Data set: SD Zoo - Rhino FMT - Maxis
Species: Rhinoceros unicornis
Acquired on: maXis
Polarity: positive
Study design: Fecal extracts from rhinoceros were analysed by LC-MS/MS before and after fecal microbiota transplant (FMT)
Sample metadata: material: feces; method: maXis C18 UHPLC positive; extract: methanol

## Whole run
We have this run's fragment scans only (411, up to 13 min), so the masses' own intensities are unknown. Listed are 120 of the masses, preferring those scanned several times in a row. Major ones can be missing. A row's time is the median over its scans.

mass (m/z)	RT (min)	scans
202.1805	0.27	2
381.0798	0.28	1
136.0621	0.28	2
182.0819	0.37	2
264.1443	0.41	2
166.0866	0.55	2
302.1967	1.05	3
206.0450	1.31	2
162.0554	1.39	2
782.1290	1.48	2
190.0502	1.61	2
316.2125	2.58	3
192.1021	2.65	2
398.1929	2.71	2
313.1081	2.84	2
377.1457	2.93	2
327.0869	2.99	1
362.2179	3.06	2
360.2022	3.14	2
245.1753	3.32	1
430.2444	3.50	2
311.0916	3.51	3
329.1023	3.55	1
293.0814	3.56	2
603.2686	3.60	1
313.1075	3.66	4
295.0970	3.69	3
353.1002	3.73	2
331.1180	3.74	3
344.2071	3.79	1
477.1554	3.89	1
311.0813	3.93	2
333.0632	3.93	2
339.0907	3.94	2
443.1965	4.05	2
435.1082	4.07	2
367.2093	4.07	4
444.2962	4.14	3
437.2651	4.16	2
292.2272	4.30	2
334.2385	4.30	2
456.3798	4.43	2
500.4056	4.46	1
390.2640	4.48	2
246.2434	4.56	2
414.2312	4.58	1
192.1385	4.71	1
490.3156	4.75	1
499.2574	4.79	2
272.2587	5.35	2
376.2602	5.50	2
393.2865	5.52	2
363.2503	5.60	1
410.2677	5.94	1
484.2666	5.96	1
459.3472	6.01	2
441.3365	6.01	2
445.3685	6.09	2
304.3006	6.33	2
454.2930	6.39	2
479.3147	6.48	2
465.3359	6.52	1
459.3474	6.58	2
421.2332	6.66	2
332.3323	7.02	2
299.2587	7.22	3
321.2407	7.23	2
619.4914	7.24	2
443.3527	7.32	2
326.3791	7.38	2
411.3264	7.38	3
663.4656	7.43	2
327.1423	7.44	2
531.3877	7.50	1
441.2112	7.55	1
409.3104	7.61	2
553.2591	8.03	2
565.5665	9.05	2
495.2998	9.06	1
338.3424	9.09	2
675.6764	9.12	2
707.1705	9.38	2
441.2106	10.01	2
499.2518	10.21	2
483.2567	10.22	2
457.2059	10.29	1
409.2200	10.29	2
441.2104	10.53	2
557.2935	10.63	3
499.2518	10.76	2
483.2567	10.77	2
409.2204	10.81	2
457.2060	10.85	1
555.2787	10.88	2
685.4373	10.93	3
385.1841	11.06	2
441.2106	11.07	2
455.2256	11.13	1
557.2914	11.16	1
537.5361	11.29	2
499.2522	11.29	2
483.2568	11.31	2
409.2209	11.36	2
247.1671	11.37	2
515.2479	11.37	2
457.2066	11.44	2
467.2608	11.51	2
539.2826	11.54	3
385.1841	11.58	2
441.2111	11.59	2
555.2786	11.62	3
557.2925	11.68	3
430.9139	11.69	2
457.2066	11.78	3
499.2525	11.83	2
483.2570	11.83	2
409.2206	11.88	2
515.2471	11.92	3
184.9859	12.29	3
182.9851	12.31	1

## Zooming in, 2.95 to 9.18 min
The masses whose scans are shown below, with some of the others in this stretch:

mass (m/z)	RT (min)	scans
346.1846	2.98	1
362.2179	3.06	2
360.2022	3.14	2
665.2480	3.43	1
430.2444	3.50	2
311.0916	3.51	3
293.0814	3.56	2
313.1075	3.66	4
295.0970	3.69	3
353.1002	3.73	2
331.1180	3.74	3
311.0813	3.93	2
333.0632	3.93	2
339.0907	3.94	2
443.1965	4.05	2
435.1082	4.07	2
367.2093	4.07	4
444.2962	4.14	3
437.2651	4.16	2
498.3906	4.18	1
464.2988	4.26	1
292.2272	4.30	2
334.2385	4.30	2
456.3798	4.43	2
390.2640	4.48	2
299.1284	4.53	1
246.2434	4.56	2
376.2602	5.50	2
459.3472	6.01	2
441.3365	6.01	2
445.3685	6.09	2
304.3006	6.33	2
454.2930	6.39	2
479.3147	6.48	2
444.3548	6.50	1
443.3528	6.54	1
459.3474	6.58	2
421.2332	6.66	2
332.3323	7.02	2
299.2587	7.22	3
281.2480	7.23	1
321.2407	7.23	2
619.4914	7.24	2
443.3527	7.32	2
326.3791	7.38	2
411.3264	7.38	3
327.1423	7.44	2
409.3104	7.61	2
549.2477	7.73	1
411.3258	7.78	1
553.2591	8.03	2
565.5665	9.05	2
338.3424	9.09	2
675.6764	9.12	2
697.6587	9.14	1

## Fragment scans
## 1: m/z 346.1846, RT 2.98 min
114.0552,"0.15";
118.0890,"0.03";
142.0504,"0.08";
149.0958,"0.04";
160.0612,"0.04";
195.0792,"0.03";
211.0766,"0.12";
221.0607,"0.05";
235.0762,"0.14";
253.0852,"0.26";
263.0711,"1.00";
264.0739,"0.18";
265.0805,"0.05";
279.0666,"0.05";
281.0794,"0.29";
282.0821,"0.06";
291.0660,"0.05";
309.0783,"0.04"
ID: Reads as metal adduct ion.

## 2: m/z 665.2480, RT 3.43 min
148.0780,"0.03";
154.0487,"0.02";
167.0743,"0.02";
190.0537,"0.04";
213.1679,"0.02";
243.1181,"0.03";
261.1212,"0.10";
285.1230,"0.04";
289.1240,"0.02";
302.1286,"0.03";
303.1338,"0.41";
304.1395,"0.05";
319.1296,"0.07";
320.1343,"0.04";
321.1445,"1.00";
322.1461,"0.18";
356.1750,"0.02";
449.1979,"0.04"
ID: Ranked ion formulas (unconfirmed): C36H38N2NaO9+, score 0.10.

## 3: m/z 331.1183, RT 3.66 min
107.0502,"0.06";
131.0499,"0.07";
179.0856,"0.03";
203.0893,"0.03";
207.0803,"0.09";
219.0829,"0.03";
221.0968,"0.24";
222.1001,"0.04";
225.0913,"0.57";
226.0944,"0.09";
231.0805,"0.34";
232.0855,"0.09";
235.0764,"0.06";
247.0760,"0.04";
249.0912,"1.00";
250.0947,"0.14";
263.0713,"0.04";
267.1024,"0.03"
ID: Likely formula C18H18O6 ([M+H]+, ion C18H19O6+).
Peak formulas, by exact mass:
- 107.0502 C7H7O+
- 131.0499 C9H7O+
- 221.0968 C16H13O+
- 225.0913 C15H13O2+
- 231.0805 C17H11O+
- 235.0764 C16H11O2+
- 247.0760 C17H11O2+
- 249.0912 C17H13O2+

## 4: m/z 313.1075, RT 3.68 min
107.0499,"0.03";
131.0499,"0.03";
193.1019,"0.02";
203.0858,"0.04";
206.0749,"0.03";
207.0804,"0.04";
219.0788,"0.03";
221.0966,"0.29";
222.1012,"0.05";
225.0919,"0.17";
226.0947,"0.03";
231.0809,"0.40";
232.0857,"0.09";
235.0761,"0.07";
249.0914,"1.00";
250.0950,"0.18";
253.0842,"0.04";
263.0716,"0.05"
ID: Comes out with scan 3, and together they fit one molecule, C18H18O6, as [M+H]+ there and [M+H-H2O]+ here. That would make the ion C18H17O5+.
Peak formulas, by exact mass:
- 203.0858 C16H11+
- 207.0804 C15H11O+
- 221.0966 C16H13O+ (loss of C2H4O4)
- 225.0919 C15H13O2+ (loss of C3H4O3)
- 231.0809 C17H11O+
- 235.0761 C16H11O2+ (loss of C2H6O3)
- 249.0914 C17H13O2+ (loss of CH2O2 + H2O)
- 263.0716 C17H11O3+

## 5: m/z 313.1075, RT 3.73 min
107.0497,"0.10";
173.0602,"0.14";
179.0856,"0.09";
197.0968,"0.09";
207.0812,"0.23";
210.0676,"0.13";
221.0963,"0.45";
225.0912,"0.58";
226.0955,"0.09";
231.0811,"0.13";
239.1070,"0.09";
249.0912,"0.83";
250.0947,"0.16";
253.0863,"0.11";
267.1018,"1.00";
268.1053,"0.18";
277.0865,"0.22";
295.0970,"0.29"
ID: Comes out with scan 3, and the two masses fit one molecule, C18H18O6, as [M+H]+ there and [M+H-H2O]+ here. That would make the ion C18H17O5+.
Peak formulas, by exact mass:
- 107.0497 C7H7O+
- 173.0602 C11H9O2+
- 179.0856 C14H11+
- 197.0968 C14H13O+
- 207.0812 C15H11O+
- 210.0676 C14H10O2+•
- 221.0963 C16H13O+ (loss of C2H4O4)
- 225.0912 C15H13O2+ (loss of C3H4O3)
- 231.0811 C17H11O+
- 239.1070 C16H15O2+ (loss of C2H2O3)
- 249.0912 C17H13O2+ (loss of CH2O2 + H2O)
- 253.0863 C16H13O3+ (loss of C2H4O2)
- 267.1018 C17H15O3+ (loss of CH2O2)
- 277.0865 C18H13O3+ (loss of 2 H2O)
- 295.0970 C18H15O4+ (loss of H2O)

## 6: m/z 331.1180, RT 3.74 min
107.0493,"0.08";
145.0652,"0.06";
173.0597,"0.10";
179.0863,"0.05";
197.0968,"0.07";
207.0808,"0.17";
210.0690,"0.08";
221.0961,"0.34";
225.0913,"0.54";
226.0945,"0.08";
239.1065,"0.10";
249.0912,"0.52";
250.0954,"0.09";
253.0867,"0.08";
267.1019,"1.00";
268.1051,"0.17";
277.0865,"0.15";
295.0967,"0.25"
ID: Likely formula C18H18O6 ([M+H]+, ion C18H19O6+).
Peak formulas, by exact mass:
- 107.0493 C7H7O+
- 145.0652 C10H9O+
- 173.0597 C11H9O2+
- 179.0863 C14H11+
- 197.0968 C14H13O+
- 207.0808 C15H11O+
- 221.0961 C16H13O+
- 225.0913 C15H13O2+
- 249.0912 C17H13O2+
- 253.0867 C16H13O3+ (loss of C2H6O3)
- 267.1019 C17H15O3+ (loss of CH2O2 + H2O)
- 277.0865 C18H13O3+ (loss of 3 H2O)
- 295.0967 C18H15O4+ (loss of 2 H2O)

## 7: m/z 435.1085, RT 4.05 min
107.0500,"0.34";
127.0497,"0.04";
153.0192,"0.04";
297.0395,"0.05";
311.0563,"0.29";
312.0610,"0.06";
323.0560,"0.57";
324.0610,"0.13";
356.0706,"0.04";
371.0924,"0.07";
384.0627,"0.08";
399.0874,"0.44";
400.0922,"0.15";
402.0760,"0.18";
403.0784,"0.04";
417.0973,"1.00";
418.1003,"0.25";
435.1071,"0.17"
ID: The ion is C24H19O8+.
Peak formulas, by exact mass:
- 107.0500 C7H7O+
- 153.0192 C7H5O4+
- 297.0395 C16H9O6+
- 311.0563 C17H11O6+
- 323.0560 C18H11O6+
- 371.0924 C23H15O5+ (loss of CH2O2 + H2O)
- 399.0874 C24H15O6+ (loss of 2 H2O)
- 402.0760 C23H14O7+•
- 417.0973 C24H17O7+ (loss of H2O)
- 435.1071 precursor

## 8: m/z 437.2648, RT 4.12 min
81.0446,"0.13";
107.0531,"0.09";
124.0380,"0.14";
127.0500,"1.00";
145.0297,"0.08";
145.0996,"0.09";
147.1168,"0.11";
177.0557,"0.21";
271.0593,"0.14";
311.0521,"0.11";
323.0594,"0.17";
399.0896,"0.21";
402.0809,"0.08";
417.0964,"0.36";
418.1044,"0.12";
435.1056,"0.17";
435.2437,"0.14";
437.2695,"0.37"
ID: Tentative composition C23H37N2O6+. A better scan would help confirm this.
Peak formulas, by exact mass:
- 81.0446 C4H5N2+
- 127.0500 C5H7N2O2+
- 145.0297 C9H5O2+
- 147.1168 C11H15+
- 177.0557 C10H9O3+
- 437.2695 precursor

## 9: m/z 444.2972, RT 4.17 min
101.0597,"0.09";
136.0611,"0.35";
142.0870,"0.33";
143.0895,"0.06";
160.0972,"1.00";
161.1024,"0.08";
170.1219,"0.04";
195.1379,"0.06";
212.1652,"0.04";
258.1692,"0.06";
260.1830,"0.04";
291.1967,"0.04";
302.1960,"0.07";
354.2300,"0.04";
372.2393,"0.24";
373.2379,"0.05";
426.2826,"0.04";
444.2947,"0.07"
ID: Level 4: C23H41NO7 | [M+H]+.
Peak formulas, by exact mass:
- 101.0597 C5H9O2+
- 136.0611 C4H10NO4+
- 142.0870 C7H12NO2+
- 160.0972 C7H14NO3+
- 195.1379 C12H19O2+
- 302.1960 C15H28NO5+
- 354.2300 C19H32NO5+ (loss of C4H10O2)
- 372.2393 C19H34NO6+ (loss of C4H8O)
- 373.2379 C23H33O4+
- 444.2947 precursor

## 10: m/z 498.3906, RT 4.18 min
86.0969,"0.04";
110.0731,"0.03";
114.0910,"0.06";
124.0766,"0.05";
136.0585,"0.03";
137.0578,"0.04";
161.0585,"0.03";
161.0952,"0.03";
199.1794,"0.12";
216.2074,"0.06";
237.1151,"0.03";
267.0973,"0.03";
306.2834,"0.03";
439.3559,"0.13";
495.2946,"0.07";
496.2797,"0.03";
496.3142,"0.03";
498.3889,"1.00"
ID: Small ions: 124.0766 C7H10NO+, 86.0969 C5H12N+. Possible markers: 86.0969 (leucine or isoleucine immonium).

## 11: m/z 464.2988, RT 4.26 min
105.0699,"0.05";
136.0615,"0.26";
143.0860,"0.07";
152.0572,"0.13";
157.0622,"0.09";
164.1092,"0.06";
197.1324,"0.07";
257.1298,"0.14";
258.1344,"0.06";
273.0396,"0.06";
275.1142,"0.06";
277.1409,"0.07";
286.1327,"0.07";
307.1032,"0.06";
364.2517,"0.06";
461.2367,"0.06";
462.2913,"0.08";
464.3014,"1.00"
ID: Small ions: 143.0860 C11H11+, 105.0699 C8H9+.

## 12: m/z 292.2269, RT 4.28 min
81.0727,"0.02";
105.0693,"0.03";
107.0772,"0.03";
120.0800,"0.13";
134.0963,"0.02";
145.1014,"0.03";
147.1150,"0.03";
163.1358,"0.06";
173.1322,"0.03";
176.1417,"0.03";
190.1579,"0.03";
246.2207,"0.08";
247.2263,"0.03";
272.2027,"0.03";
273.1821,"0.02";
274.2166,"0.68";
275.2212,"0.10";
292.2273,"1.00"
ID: Likely formula C18H29NO2 ([M+H]+, ion C18H30NO2+). A better scan would help confirm this.
Peak formulas, by exact mass:
- 274.2166 C18H28NO+ (loss of H2O)
- 292.2273 precursor

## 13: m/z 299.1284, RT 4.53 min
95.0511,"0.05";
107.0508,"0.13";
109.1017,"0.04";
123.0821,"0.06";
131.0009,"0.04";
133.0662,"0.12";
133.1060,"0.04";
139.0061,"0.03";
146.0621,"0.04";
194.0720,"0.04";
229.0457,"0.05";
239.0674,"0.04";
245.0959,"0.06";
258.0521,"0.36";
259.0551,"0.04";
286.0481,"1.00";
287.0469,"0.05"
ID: The ion is C18H19O4+. A better scan would help confirm this. Some main peaks are unassigned, so the spectrum may be mixed.

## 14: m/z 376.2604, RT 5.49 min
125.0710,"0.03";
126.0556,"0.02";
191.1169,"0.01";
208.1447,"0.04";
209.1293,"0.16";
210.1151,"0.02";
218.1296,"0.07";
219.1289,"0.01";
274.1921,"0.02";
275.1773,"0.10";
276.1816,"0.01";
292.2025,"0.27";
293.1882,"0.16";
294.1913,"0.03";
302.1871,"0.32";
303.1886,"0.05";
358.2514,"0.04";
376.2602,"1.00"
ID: The ion is C21H34N3O3+. Class: Benzene and substituted derivatives.
Peak formulas, by exact mass:
- 125.0710 C6H9N2O+
- 126.0556 C6H8NO2+
- 208.1447 C11H18N3O+
- 209.1293 C11H17N2O2+
- 218.1296 C12H16N3O+
- 274.1921 C16H24N3O+
- 275.1773 C16H23N2O2+
- 292.2025 C16H26N3O2+ (loss of C5H8O)
- 293.1882 C16H25N2O3+ (loss of C5H9N)
- 302.1871 C17H24N3O2+ (loss of C4H10O)
- 358.2514 C21H32N3O2+ (loss of H2O)
- 376.2602 precursor

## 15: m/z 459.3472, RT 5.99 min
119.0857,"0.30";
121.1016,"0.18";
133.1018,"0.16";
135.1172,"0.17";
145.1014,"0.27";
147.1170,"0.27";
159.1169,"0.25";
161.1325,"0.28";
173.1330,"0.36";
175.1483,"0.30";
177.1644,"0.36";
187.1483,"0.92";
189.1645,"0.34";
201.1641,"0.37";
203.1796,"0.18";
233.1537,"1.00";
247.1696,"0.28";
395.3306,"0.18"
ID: Likely formula C29H46O4 ([M+H]+, ion C29H47O4+).
Peak formulas, by exact mass:
- 119.0857 C9H11+
- 121.1016 C9H13+
- 133.1018 C10H13+
- 135.1172 C10H15+
- 145.1014 C11H13+
- 147.1170 C11H15+
- 159.1169 C12H15+
- 161.1325 C12H17+
- 173.1330 C13H17+
- 175.1483 C13H19+
- 177.1644 C13H21+
- 187.1483 C14H19+
- 189.1645 C14H21+
- 201.1641 C15H21+
- 203.1796 C15H23+
- 233.1537 C15H21O2+
- 247.1696 C16H23O2+
- 395.3306 C28H43O+ (loss of CH2O2 + H2O)

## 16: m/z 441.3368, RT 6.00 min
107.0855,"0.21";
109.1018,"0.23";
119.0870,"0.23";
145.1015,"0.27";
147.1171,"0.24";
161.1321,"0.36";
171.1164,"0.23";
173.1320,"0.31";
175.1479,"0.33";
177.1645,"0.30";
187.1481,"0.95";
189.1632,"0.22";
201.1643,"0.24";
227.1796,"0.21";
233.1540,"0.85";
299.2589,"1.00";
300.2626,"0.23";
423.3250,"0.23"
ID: Elutes with scan 15, and together they fit one molecule, C29H46O4, as [M+H]+ there and [M+H-H2O]+ here. That would make the ion C29H45O3+.
Peak formulas, by exact mass:
- 107.0855 C8H11+
- 109.1018 C8H13+
- 119.0870 C9H11+
- 145.1015 C11H13+
- 147.1171 C11H15+
- 177.1645 C13H21+
- 187.1481 C14H19+
- 201.1643 C15H21+
- 227.1796 C17H23+
- 233.1540 C15H21O2+
- 299.2589 C18H35O3+
Possible structures for C29H44O3 [M+H]+ (probability):
- Akebonic Acid, C=C1CCC2(C(=O)O)CCC3(C)C(=CCC4C5(C)CCC(O)C(C)(C)C5CCC43C)C2C1: 12%
- other: 88%

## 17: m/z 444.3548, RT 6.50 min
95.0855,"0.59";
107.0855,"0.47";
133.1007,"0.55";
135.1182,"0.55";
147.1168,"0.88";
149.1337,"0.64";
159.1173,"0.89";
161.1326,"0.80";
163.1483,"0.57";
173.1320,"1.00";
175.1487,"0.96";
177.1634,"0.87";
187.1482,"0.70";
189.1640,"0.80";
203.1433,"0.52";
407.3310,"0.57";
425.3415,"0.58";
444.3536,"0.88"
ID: Tentative composition C29H47O3+. The selected precursor is its M+1 isotope peak.

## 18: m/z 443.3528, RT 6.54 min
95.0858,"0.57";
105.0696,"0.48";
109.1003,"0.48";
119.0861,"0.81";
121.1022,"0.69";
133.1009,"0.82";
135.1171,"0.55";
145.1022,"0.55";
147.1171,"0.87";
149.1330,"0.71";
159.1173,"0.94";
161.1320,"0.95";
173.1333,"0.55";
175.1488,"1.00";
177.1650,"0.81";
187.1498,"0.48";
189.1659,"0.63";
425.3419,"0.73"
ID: Likely formula C29H46O3 ([M+H]+, ion C29H47O3+).
Peak formulas, by exact mass:
- 95.0858 C7H11+
- 105.0696 C8H9+
- 119.0861 C9H11+
- 121.1022 C9H13+
- 133.1009 C10H13+
- 135.1171 C10H15+
- 145.1022 C11H13+
- 147.1171 C11H15+
- 149.1330 C11H17+
- 159.1173 C12H15+
- 173.1333 C13H17+
- 175.1488 C13H19+
- 177.1650 C13H21+
- 187.1498 C14H19+
- 425.3419 C29H45O2+ (loss of H2O)

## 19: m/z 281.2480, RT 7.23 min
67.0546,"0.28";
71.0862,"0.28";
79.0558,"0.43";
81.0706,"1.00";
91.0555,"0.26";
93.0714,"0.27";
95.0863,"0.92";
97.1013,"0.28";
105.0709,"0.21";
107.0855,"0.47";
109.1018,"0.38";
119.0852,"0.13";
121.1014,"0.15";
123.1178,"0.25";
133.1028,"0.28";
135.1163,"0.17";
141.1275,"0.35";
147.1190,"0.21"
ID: A weak lead: FA 18:1;O, C18H34O3, [M+H-H2O]+.
Peak formulas, by exact mass:
- 67.0546 C5H7+
- 71.0862 C5H11+
- 81.0706 C6H9+
- 91.0555 C7H7+
- 95.0863 C7H11+
- 97.1013 C7H13+
- 105.0709 C8H9+
- 107.0855 C8H11+
- 109.1018 C8H13+
- 119.0852 C9H11+
- 121.1014 C9H13+
- 123.1178 C9H15+
- 133.1028 C10H13+
- 141.1275 C9H17O+

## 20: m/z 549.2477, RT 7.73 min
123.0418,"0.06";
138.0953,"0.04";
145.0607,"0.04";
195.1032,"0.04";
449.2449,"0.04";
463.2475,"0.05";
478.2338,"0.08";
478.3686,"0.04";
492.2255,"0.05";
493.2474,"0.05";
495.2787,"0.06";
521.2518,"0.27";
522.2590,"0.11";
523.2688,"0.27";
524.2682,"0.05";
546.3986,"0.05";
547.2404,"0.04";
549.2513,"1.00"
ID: Losses from the precursor: C3H2O3 to 463.2475. Small ions: 145.0607 C5H9N2O3+.

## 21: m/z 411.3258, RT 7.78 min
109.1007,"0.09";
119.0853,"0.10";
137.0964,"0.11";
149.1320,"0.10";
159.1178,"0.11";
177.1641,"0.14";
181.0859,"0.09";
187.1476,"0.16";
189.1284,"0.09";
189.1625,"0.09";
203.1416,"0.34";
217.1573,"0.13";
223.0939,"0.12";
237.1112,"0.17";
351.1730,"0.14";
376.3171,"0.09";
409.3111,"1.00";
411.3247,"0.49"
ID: Tentative composition C28H43O2+.

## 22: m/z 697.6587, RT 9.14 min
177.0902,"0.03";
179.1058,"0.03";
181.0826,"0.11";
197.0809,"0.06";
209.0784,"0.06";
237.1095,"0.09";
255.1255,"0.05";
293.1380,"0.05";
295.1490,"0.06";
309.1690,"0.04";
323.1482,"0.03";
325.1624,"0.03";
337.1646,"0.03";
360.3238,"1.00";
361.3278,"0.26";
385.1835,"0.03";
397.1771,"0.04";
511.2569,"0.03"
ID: Tentative composition C44H86N2NaO2+. Another ion of the same compound would help confirm this.
Peak formulas, by exact mass:
- 360.3238 C22H43NNaO+

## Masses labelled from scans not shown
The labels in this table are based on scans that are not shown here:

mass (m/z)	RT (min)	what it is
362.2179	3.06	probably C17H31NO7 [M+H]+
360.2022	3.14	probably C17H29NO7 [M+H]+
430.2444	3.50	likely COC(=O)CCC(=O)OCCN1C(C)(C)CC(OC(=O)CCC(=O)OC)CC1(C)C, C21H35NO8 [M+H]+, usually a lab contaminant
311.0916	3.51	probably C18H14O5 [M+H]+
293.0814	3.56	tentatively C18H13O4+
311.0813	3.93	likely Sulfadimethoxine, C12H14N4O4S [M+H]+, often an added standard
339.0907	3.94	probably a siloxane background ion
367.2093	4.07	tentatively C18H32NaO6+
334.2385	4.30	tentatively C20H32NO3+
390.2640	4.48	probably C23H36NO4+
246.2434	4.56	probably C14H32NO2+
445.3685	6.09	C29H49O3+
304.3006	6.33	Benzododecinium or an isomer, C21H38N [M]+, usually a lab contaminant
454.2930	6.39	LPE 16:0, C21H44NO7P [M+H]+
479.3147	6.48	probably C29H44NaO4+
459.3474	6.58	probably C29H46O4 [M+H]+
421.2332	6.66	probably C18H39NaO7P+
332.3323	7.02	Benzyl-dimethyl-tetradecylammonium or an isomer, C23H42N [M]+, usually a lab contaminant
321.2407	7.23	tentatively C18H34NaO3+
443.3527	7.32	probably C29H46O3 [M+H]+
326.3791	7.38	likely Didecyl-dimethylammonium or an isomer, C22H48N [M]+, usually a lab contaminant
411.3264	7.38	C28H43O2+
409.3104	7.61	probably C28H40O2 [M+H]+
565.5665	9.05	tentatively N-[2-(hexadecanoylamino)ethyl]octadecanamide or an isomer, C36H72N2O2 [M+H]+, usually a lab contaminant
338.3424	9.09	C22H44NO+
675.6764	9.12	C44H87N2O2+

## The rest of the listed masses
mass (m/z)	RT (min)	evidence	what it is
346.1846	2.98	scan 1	probably a metal adduct ion
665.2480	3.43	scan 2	unknown
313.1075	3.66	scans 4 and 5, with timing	probably [M+H-H2O]+ of the molecule that gives 331.1180 (C18H18O6)
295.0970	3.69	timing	probably [M+H-2H2O]+ of the molecule that gives 331.1180 (C18H18O6)
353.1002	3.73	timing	probably [M+Na]+ of the molecule that gives 331.1180 (C18H18O6)
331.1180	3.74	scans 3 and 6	probably C18H18O6 [M+H]+
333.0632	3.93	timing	probably [M+Na]+ of the molecule that gives 311.0813 (likely Sulfadimethoxine), often an added standard
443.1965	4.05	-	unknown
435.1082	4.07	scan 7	C24H19O8+
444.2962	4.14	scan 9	probably C23H41NO7 [M+H]+
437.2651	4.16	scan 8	tentatively C23H37N2O6+
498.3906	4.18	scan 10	unknown
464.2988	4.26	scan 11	unknown
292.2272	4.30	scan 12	probably C18H29NO2 [M+H]+
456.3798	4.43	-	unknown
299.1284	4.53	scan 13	probably C18H19O4+ (the spectrum may be mixed)
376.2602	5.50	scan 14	C21H34N3O3+
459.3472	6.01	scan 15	probably C29H46O4 [M+H]+
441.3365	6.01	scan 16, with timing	probably [M+H-H2O]+ of the molecule that gives 459.3472 (C29H46O4)
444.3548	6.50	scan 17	perhaps an isotope peak of C29H47O3+
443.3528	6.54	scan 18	probably C29H46O3 [M+H]+
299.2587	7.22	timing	probably [M+H]+ of the molecule that gives 281.2480 (tentatively FA 18:1;O)
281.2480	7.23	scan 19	tentatively FA 18:1;O, C18H34O3 [M+H-H2O]+
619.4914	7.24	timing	probably [2M+Na]+ of the molecule that gives 281.2480 (tentatively FA 18:1;O)
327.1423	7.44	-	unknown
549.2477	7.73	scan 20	unknown
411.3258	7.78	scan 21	tentatively C28H43O2+
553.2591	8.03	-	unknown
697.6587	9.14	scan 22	tentatively C44H86N2NaO2+

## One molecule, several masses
- At 3.74 min, 4 masses probably come from one molecule, C18H18O6: 331.1180 [M+H]+, 353.1002 [M+Na]+, 313.1075 [M+H-H2O]+ and 295.0970 [M+H-2H2O]+.
- At 3.93 min, 2 masses probably come from one molecule, likely Sulfadimethoxine (C12H14N4O4S), often an added standard: 311.0813 [M+H]+ and 333.0632 [M+Na]+.
- At 6.01 min, 2 masses probably come from one molecule, C29H46O4: 459.3472 [M+H]+ and 441.3365 [M+H-H2O]+.
- At 7.23 min, 3 masses probably come from one molecule, tentatively FA 18:1;O (C18H34O3): 281.2480 [M+H-H2O]+, 299.2587 [M+H]+ and 619.4914 [2M+Na]+.